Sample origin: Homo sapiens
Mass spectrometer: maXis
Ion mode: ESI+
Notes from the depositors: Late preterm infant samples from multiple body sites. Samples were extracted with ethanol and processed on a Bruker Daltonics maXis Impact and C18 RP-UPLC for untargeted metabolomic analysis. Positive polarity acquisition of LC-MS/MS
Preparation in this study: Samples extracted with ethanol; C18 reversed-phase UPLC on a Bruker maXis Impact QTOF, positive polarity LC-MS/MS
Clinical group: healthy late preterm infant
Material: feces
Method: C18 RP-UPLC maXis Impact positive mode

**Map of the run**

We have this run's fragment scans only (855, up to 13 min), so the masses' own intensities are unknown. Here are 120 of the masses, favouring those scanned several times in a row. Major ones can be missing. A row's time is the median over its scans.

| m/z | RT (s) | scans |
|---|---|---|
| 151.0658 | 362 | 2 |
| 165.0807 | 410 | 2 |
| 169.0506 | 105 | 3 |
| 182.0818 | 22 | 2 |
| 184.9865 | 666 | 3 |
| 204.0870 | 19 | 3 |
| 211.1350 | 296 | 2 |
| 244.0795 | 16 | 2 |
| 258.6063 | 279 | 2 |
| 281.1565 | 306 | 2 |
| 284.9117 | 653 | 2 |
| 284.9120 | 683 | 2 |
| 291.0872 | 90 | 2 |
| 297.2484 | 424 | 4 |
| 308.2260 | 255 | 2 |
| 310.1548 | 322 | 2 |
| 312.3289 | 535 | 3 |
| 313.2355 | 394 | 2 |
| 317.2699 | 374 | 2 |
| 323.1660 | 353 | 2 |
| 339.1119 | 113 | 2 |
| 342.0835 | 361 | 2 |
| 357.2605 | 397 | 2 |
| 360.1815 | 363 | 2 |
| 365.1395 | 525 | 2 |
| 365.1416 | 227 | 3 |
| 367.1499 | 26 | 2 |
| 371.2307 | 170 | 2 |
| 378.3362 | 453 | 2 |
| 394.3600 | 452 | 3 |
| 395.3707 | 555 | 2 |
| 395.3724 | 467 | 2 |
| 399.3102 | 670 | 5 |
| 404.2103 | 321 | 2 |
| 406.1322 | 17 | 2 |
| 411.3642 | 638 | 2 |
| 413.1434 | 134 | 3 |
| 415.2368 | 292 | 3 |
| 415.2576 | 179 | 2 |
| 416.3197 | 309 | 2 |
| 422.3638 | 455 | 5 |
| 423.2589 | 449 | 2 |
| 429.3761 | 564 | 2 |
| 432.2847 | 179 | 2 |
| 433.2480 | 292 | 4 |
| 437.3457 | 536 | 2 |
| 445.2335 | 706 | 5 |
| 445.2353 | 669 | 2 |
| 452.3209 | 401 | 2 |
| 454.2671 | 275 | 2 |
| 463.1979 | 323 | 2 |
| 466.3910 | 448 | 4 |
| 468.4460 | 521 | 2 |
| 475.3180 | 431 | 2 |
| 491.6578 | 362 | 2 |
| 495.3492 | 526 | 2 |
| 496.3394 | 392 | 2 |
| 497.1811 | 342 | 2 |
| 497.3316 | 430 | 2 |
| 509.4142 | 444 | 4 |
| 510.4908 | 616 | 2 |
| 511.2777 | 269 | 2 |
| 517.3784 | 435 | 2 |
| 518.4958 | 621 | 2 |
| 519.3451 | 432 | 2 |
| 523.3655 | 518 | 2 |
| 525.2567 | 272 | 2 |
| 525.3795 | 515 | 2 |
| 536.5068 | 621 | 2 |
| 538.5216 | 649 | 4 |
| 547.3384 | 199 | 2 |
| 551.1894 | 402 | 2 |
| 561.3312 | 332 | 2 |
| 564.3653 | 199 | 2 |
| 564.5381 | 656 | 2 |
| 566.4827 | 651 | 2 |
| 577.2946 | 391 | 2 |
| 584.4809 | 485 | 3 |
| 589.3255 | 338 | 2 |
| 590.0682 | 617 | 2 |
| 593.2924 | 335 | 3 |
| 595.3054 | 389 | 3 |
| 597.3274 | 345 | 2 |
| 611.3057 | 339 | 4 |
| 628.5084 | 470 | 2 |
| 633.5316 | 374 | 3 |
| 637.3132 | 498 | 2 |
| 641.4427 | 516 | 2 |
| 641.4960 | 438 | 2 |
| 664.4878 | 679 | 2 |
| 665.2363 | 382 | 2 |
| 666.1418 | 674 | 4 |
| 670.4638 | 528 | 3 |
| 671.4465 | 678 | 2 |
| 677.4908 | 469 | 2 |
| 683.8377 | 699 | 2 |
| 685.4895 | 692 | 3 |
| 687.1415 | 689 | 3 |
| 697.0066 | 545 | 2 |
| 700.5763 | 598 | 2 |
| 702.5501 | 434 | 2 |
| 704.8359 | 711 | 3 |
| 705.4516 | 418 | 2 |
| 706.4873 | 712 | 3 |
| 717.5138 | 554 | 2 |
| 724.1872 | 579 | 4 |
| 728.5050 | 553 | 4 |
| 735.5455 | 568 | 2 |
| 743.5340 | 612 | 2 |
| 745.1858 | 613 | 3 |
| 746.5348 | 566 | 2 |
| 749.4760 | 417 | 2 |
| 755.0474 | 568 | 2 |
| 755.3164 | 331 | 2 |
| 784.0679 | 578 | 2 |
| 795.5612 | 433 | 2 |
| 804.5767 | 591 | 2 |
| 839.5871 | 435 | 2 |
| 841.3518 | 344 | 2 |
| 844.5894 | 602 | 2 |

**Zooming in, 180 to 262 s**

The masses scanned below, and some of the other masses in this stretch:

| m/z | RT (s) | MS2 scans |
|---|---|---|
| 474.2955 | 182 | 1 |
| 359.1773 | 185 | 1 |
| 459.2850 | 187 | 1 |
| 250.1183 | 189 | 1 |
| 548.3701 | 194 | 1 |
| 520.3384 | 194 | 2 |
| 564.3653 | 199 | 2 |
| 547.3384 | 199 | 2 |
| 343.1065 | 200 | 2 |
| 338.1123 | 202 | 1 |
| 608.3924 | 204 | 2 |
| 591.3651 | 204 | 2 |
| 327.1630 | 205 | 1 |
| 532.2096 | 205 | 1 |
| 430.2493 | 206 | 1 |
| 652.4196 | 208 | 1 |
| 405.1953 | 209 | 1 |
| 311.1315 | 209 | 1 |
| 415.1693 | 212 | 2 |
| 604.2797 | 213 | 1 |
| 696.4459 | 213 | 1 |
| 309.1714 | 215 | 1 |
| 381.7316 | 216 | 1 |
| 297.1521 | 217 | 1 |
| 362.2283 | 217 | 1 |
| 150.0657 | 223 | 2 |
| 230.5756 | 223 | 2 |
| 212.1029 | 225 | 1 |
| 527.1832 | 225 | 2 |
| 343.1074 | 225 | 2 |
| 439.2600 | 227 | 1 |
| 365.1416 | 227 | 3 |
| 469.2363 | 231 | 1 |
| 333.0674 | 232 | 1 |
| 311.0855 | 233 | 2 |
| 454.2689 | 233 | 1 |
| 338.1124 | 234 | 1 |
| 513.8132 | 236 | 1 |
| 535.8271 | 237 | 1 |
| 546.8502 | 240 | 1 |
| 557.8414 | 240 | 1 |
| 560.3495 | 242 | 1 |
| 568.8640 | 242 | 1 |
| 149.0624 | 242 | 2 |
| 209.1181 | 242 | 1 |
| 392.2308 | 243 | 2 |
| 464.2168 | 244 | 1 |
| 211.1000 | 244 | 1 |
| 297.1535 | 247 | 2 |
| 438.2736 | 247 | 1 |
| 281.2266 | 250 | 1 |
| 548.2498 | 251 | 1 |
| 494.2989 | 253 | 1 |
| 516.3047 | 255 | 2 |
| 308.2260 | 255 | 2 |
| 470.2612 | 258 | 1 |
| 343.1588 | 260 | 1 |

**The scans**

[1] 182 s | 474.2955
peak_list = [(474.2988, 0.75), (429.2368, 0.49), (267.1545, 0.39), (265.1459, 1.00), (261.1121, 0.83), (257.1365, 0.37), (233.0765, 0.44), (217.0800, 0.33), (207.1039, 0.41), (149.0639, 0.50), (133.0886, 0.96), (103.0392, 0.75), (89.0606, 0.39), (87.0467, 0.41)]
The ion is C20H44NO11+. A better scan would help confirm this.

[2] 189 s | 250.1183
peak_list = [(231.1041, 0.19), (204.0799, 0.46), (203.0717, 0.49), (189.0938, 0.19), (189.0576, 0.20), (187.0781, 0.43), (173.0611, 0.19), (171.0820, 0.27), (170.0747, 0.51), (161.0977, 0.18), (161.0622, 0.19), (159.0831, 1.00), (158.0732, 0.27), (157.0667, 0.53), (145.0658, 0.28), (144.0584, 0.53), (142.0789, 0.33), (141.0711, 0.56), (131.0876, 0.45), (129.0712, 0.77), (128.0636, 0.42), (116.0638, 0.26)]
Tentative composition C14H17O4+. The selected precursor is its M+1 isotope peak. (p = 0.79)

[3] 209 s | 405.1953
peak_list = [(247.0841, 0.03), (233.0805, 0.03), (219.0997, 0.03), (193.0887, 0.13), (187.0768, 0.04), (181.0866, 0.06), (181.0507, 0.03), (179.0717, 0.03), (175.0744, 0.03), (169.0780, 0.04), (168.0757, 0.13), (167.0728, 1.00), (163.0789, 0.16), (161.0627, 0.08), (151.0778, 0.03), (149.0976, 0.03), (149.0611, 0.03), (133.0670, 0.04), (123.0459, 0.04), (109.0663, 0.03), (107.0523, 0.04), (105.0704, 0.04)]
Assigned ions: 193.0887 C11H13O3+, 167.0728 C9H11O3+. The ion is C22H29O7+. (p = 1.00)

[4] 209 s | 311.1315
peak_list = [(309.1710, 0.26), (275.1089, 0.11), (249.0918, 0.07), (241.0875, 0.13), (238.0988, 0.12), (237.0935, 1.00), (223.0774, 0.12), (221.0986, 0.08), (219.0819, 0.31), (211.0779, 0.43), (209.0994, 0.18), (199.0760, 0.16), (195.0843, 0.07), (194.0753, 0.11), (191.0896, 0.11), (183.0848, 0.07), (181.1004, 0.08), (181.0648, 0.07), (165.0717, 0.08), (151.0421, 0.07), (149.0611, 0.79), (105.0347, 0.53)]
Tentative composition C19H19O4+. A better scan would help confirm this. (p = 0.74)

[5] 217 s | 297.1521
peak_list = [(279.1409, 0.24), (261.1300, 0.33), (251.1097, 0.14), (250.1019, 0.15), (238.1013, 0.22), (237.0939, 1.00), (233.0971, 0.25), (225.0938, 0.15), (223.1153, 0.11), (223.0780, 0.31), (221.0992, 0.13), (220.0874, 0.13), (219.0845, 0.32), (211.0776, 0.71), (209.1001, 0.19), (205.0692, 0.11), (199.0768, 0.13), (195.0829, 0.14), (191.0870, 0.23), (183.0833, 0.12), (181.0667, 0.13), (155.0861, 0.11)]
Reads as metal adduct ion. (p = 0.77)

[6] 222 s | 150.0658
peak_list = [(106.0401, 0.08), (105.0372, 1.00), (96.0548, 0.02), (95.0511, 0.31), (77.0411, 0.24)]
C7H8N3O+; most likely C7H7N3O as [M+H]+. No structure assigned. Much of the strong signal is not assigned to this ion.

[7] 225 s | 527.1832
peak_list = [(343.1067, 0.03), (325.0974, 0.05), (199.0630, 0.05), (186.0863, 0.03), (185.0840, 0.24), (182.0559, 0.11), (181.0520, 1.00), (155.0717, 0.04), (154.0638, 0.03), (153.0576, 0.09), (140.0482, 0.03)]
Tentatively COc1cc(C(=O)OCC2OC(Oc3cc(OC)c(OC)c(OC)c3)C(O)C(O)C2O)cc(OC)c1O or a related isomer (C24H30O13, [M+H]+). (p = 0.53). Class: Tannins.
Chance of each structure for C24H30O13 [M+H]+: COc1cc(C(=O)OCC2OC(Oc3cc(OC)c(OC)c(OC)c3)C(O)C(O)C2O)cc(OC)c1O 0.12 | COc1cc(OC)c(OC2OC(COC(=O)c3cc(OC)c(O)c(OC)c3)C(O)C(O)C2O)c(OC)c1 (in silico) 0.04 | none of these 0.84

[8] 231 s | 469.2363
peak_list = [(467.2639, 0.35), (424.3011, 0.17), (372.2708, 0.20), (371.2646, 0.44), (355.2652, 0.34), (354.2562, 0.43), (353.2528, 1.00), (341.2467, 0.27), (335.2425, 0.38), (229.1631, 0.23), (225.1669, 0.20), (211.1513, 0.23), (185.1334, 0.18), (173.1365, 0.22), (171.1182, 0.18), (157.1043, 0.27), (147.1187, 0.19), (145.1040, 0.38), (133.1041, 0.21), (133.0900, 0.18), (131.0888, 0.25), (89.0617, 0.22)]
Low-mass fragments fit 171.1182 C13H15+, 147.1187 C11H15+, 89.0617 C4H9O2+.

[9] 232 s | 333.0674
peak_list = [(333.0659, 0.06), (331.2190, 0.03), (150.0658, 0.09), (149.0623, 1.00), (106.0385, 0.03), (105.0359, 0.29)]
Tentatively Sulfadimethoxine, COc1cc(NS(=O)(=O)c2ccc(N)cc2)nc(OC)n1 or a related isomer (C12H14N4O4S, [M+Na]+). This ion alone may not settle the call. (p = 0.55)

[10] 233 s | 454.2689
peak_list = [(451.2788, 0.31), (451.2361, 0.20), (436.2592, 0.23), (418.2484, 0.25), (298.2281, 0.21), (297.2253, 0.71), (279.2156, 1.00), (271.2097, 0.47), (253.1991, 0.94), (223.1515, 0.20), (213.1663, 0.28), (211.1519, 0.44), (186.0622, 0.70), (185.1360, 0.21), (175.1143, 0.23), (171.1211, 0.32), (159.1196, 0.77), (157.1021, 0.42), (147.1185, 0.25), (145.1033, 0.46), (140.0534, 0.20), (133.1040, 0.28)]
Mass differences fit H2O to 436.2592, 2 H2O to 418.2484. Low-mass fragments fit 147.1185 C11H15+.

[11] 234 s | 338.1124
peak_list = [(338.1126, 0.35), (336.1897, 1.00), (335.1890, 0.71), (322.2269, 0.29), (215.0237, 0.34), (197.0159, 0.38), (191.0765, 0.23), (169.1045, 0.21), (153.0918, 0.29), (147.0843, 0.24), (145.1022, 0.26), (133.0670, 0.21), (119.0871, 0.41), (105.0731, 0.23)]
Low-mass fragments fit 145.1022 C11H13+, 119.0871 C9H11+.

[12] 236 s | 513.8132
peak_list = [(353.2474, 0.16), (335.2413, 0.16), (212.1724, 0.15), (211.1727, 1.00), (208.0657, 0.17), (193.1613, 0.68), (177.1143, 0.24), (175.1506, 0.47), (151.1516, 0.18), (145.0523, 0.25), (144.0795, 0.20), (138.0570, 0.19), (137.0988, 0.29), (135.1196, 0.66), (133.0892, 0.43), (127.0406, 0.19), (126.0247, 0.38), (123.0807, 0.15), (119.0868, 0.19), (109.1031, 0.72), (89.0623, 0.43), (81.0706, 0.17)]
Low-mass fragments fit 119.0868 C9H11+, 109.1031 C8H13+, 81.0706 C6H9+.

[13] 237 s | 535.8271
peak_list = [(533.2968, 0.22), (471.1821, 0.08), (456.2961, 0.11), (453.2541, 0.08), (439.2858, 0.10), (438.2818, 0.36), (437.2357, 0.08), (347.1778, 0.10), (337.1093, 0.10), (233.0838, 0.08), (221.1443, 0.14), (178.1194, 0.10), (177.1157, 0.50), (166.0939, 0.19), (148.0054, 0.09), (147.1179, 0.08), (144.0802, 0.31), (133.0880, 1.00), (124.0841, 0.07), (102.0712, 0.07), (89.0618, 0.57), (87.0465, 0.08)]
Low-mass fragments fit 147.1179 C11H15+, 89.0618 C4H9O2+.

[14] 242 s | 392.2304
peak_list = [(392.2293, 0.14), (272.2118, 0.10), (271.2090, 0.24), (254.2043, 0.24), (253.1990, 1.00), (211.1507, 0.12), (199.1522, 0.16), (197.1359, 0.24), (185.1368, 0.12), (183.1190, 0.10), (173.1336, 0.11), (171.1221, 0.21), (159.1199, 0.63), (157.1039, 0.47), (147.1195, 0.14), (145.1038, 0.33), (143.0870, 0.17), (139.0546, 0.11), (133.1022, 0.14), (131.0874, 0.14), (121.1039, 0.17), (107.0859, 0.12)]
Tentative composition C22H34NO3S+. (p = 0.69)

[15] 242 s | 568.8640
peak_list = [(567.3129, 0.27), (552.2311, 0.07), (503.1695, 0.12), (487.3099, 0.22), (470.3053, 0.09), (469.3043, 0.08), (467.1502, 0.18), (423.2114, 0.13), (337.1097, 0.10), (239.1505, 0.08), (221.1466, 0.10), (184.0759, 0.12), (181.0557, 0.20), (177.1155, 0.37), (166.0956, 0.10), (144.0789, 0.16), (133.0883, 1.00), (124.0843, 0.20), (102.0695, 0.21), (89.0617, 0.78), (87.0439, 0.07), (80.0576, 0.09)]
Low-mass fragments fit 89.0617 C4H9O2+, 87.0439 C4H7O2+.

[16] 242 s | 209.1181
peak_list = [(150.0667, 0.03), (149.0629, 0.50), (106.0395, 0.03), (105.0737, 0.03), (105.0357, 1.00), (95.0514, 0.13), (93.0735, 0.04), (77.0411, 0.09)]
Tentative composition C12H17O3+. A better scan would help confirm this. Much of the strong signal is not assigned to this ion.

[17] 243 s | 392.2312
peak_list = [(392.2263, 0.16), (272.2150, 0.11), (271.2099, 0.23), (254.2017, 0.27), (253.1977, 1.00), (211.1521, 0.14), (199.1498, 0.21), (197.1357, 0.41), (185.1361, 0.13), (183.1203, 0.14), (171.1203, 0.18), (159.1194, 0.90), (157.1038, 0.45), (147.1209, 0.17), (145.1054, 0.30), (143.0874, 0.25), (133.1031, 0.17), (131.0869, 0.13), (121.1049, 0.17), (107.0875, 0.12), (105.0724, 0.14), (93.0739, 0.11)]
Low-mass fragments fit 143.0874 C11H11+, 131.0869 C10H11+, 107.0875 C8H11+.

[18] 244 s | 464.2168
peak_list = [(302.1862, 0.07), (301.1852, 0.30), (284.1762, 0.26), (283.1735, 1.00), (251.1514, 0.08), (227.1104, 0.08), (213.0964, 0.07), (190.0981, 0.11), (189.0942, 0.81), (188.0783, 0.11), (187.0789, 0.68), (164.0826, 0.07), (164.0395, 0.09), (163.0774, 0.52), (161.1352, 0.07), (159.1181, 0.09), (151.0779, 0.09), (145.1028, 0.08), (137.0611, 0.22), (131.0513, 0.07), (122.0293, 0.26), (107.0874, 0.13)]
Low-mass fragments fit 159.1181 C12H15+, 145.1028 C11H13+, 107.0874 C8H11+.

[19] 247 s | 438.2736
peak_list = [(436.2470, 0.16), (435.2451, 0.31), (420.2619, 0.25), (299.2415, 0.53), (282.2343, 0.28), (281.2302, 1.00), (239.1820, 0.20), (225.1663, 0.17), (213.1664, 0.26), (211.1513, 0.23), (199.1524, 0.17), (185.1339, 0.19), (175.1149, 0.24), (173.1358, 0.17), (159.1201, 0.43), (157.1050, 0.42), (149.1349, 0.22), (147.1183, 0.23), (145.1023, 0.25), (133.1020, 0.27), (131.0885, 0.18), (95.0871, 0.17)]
Fragment formulas: 213.1664 C16H21+, 159.1201 C9H19S+, 157.1050 C9H17S+, 133.1020 C10H13+. C24H40NO4S+; most likely C24H39NO4S as [M+H]+. No structure assigned. (p = 0.83) Class: Steroids and steroid derivatives.

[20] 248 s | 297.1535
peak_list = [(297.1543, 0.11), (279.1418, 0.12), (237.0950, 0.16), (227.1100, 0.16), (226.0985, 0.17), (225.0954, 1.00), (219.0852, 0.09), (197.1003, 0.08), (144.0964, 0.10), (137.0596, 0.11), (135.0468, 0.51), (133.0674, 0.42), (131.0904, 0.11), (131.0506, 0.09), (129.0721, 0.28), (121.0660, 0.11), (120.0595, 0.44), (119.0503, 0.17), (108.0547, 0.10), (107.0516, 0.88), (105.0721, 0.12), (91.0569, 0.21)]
Reads as metal adduct ion. A better scan would help confirm this. (p = 0.57)

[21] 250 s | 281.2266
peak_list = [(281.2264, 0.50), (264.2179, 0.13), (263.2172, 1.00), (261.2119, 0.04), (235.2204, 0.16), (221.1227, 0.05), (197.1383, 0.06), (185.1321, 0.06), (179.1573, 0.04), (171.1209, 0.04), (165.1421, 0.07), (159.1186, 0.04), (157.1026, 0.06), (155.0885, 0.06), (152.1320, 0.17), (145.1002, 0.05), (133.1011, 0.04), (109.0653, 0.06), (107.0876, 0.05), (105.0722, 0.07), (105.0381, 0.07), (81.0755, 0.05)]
Mass differences fit H2O to 263.2172, CH2O2 to 235.2204. Low-mass fragments fit 157.1026 C12H13+.

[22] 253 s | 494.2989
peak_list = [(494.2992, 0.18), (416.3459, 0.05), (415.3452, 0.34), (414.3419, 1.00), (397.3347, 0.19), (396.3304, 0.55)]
C27H44NO5S+; most likely C27H43NO5S as [M+H]+. No structure assigned. (p = 0.81)

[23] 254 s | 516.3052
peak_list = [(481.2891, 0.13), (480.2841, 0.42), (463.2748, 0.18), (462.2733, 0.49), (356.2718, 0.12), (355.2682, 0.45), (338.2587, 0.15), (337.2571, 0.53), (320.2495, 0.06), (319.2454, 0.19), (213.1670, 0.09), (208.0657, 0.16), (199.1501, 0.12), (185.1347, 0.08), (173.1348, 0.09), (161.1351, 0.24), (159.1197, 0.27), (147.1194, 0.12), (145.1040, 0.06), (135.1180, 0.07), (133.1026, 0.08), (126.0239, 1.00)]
Likely taurohyocholic acid, CC(CCC(=O)NCCS(=O)(=O)O)C1CCC2C3C(O)C(O)C4CC(O)CCC4(C)C3CCC12C (C26H45NO7S, [M+H]+). (p = 0.74). Class: Steroids and steroid derivatives.
Chance of each structure for C26H45NO7S [M+H]+: taurohyocholic acid, CC(CCC(=O)NCCS(=O)(=O)O)C1CCC2C3C(O)C(O)C4CC(O)CCC4(C)C3CCC12C 0.74 | none of these 0.26

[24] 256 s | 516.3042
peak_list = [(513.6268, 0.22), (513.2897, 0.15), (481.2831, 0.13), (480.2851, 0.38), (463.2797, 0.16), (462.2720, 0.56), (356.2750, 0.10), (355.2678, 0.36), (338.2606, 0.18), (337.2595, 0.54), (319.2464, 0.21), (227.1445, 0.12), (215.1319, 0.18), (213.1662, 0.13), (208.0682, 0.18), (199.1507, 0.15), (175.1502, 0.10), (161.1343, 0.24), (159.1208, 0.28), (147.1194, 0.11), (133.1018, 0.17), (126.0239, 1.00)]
C26H46NO7S+; most likely C26H45NO7S as [M+H]+. No structure assigned. (p = 0.95) Class: Steroids and steroid derivatives.

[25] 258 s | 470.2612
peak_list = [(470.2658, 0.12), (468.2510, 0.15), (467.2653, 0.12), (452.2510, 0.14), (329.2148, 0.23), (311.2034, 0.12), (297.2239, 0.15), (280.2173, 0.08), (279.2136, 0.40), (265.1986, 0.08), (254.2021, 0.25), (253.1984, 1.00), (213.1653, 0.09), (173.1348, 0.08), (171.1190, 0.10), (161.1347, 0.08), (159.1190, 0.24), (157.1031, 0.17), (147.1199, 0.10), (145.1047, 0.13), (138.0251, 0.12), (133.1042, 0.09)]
Mass differences fit H2O to 452.2510. Low-mass fragments fit 157.1031 C12H13+.

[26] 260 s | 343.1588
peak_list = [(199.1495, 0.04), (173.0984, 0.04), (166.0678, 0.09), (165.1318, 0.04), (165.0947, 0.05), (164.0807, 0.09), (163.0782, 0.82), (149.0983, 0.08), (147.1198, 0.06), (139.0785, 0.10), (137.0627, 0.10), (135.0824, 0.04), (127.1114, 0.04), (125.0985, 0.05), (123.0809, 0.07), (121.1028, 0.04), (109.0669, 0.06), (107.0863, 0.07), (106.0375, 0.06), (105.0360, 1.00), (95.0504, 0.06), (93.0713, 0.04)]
Tentative composition C20H23O5+. A better scan would help confirm this. Much of the strong signal is not assigned to this ion.

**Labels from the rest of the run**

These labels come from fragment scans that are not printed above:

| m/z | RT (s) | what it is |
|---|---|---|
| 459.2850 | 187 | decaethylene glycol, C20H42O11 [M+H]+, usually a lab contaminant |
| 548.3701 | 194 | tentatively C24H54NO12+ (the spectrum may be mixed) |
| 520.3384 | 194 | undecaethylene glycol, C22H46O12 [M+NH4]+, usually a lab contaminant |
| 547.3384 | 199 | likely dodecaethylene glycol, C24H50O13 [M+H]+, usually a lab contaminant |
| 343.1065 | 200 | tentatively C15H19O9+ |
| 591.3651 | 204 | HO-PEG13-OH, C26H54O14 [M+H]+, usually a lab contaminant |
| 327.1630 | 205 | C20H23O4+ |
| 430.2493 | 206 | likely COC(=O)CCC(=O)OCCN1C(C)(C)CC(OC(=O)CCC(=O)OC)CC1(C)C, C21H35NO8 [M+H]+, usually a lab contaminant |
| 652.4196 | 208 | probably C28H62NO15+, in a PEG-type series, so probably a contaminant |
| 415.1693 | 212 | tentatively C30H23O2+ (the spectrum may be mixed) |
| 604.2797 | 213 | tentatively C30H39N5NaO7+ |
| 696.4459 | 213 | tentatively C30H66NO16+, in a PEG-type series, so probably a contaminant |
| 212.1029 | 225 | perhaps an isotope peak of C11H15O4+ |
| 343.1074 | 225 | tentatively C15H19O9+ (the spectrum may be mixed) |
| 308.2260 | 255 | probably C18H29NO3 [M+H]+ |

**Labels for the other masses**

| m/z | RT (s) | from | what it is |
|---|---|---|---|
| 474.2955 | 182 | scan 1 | probably C20H44NO11+ |
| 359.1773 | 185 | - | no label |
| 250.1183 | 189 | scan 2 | perhaps an isotope peak of C14H17O4+ |
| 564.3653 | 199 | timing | probably [M+NH4]+ of the molecule that gives 547.3384 (likely dodecaethylene glycol), usually a lab contaminant |
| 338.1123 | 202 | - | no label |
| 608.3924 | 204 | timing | probably [M+NH4]+ of the molecule that gives 591.3651 (HO-PEG13-OH), usually a lab contaminant |
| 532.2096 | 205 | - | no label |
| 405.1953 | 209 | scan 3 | C22H29O7+ |
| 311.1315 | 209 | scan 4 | tentatively C19H19O4+ |
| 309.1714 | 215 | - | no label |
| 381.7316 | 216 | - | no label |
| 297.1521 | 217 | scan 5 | probably a metal adduct ion |
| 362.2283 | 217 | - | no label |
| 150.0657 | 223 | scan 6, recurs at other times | probably C7H7N3O [M+H]+ (the spectrum may be mixed) (perhaps background, or a peak's tail) |
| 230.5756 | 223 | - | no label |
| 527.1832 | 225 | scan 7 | tentatively COc1cc(C(=O)OCC2OC(Oc3cc(OC)c(OC)c(OC)c3)C(O)C(O)C2O)cc(OC)c1O or an isomer, C24H30O13 [M+H]+ |
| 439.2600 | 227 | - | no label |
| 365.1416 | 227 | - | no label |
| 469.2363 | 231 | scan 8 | no label |
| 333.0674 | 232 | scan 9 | tentatively Sulfadimethoxine or an isomer, C12H14N4O4S [M+Na]+, often an added standard |
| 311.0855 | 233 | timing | probably [M+H]+ of the molecule that gives 333.0674 (tentatively Sulfadimethoxine or an isomer), often an added standard |
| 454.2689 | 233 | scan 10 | no label |
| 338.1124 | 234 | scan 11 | no label |
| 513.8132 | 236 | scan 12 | no label |
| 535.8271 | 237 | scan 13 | no label |
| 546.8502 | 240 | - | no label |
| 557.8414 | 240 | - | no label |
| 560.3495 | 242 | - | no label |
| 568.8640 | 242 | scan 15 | no label |
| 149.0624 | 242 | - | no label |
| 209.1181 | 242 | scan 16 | tentatively C12H17O3+ (the spectrum may be mixed) |
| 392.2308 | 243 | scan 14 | tentatively C22H34NO3S+ |
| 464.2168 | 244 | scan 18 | no label |
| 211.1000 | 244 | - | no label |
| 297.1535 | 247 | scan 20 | probably a metal adduct ion |
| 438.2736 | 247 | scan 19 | probably C24H39NO4S [M+H]+ |
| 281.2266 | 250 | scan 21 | no label |
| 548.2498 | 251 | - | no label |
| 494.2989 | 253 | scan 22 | probably C27H43NO5S [M+H]+ |
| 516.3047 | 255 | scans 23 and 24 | likely taurohyocholic acid, C26H45NO7S [M+H]+ |
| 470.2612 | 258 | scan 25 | no label |
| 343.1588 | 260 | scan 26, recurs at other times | tentatively C20H23O5+ (the spectrum may be mixed) (perhaps background, or a peak's tail) |

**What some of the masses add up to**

- At 199 s, 2 masses probably come from one molecule, likely dodecaethylene glycol (C24H50O13), usually a lab contaminant: 547.3384 [M+H]+ and 564.3653 [M+NH4]+.
- At 204 s, 2 masses probably come from one molecule, HO-PEG13-OH (C26H54O14), usually a lab contaminant: 591.3651 [M+H]+ and 608.3924 [M+NH4]+.
- At 232 s, 2 masses probably come from one molecule, tentatively Sulfadimethoxine or an isomer (C12H14N4O4S), often an added standard: 333.0674 [M+Na]+ and 311.0855 [M+H]+.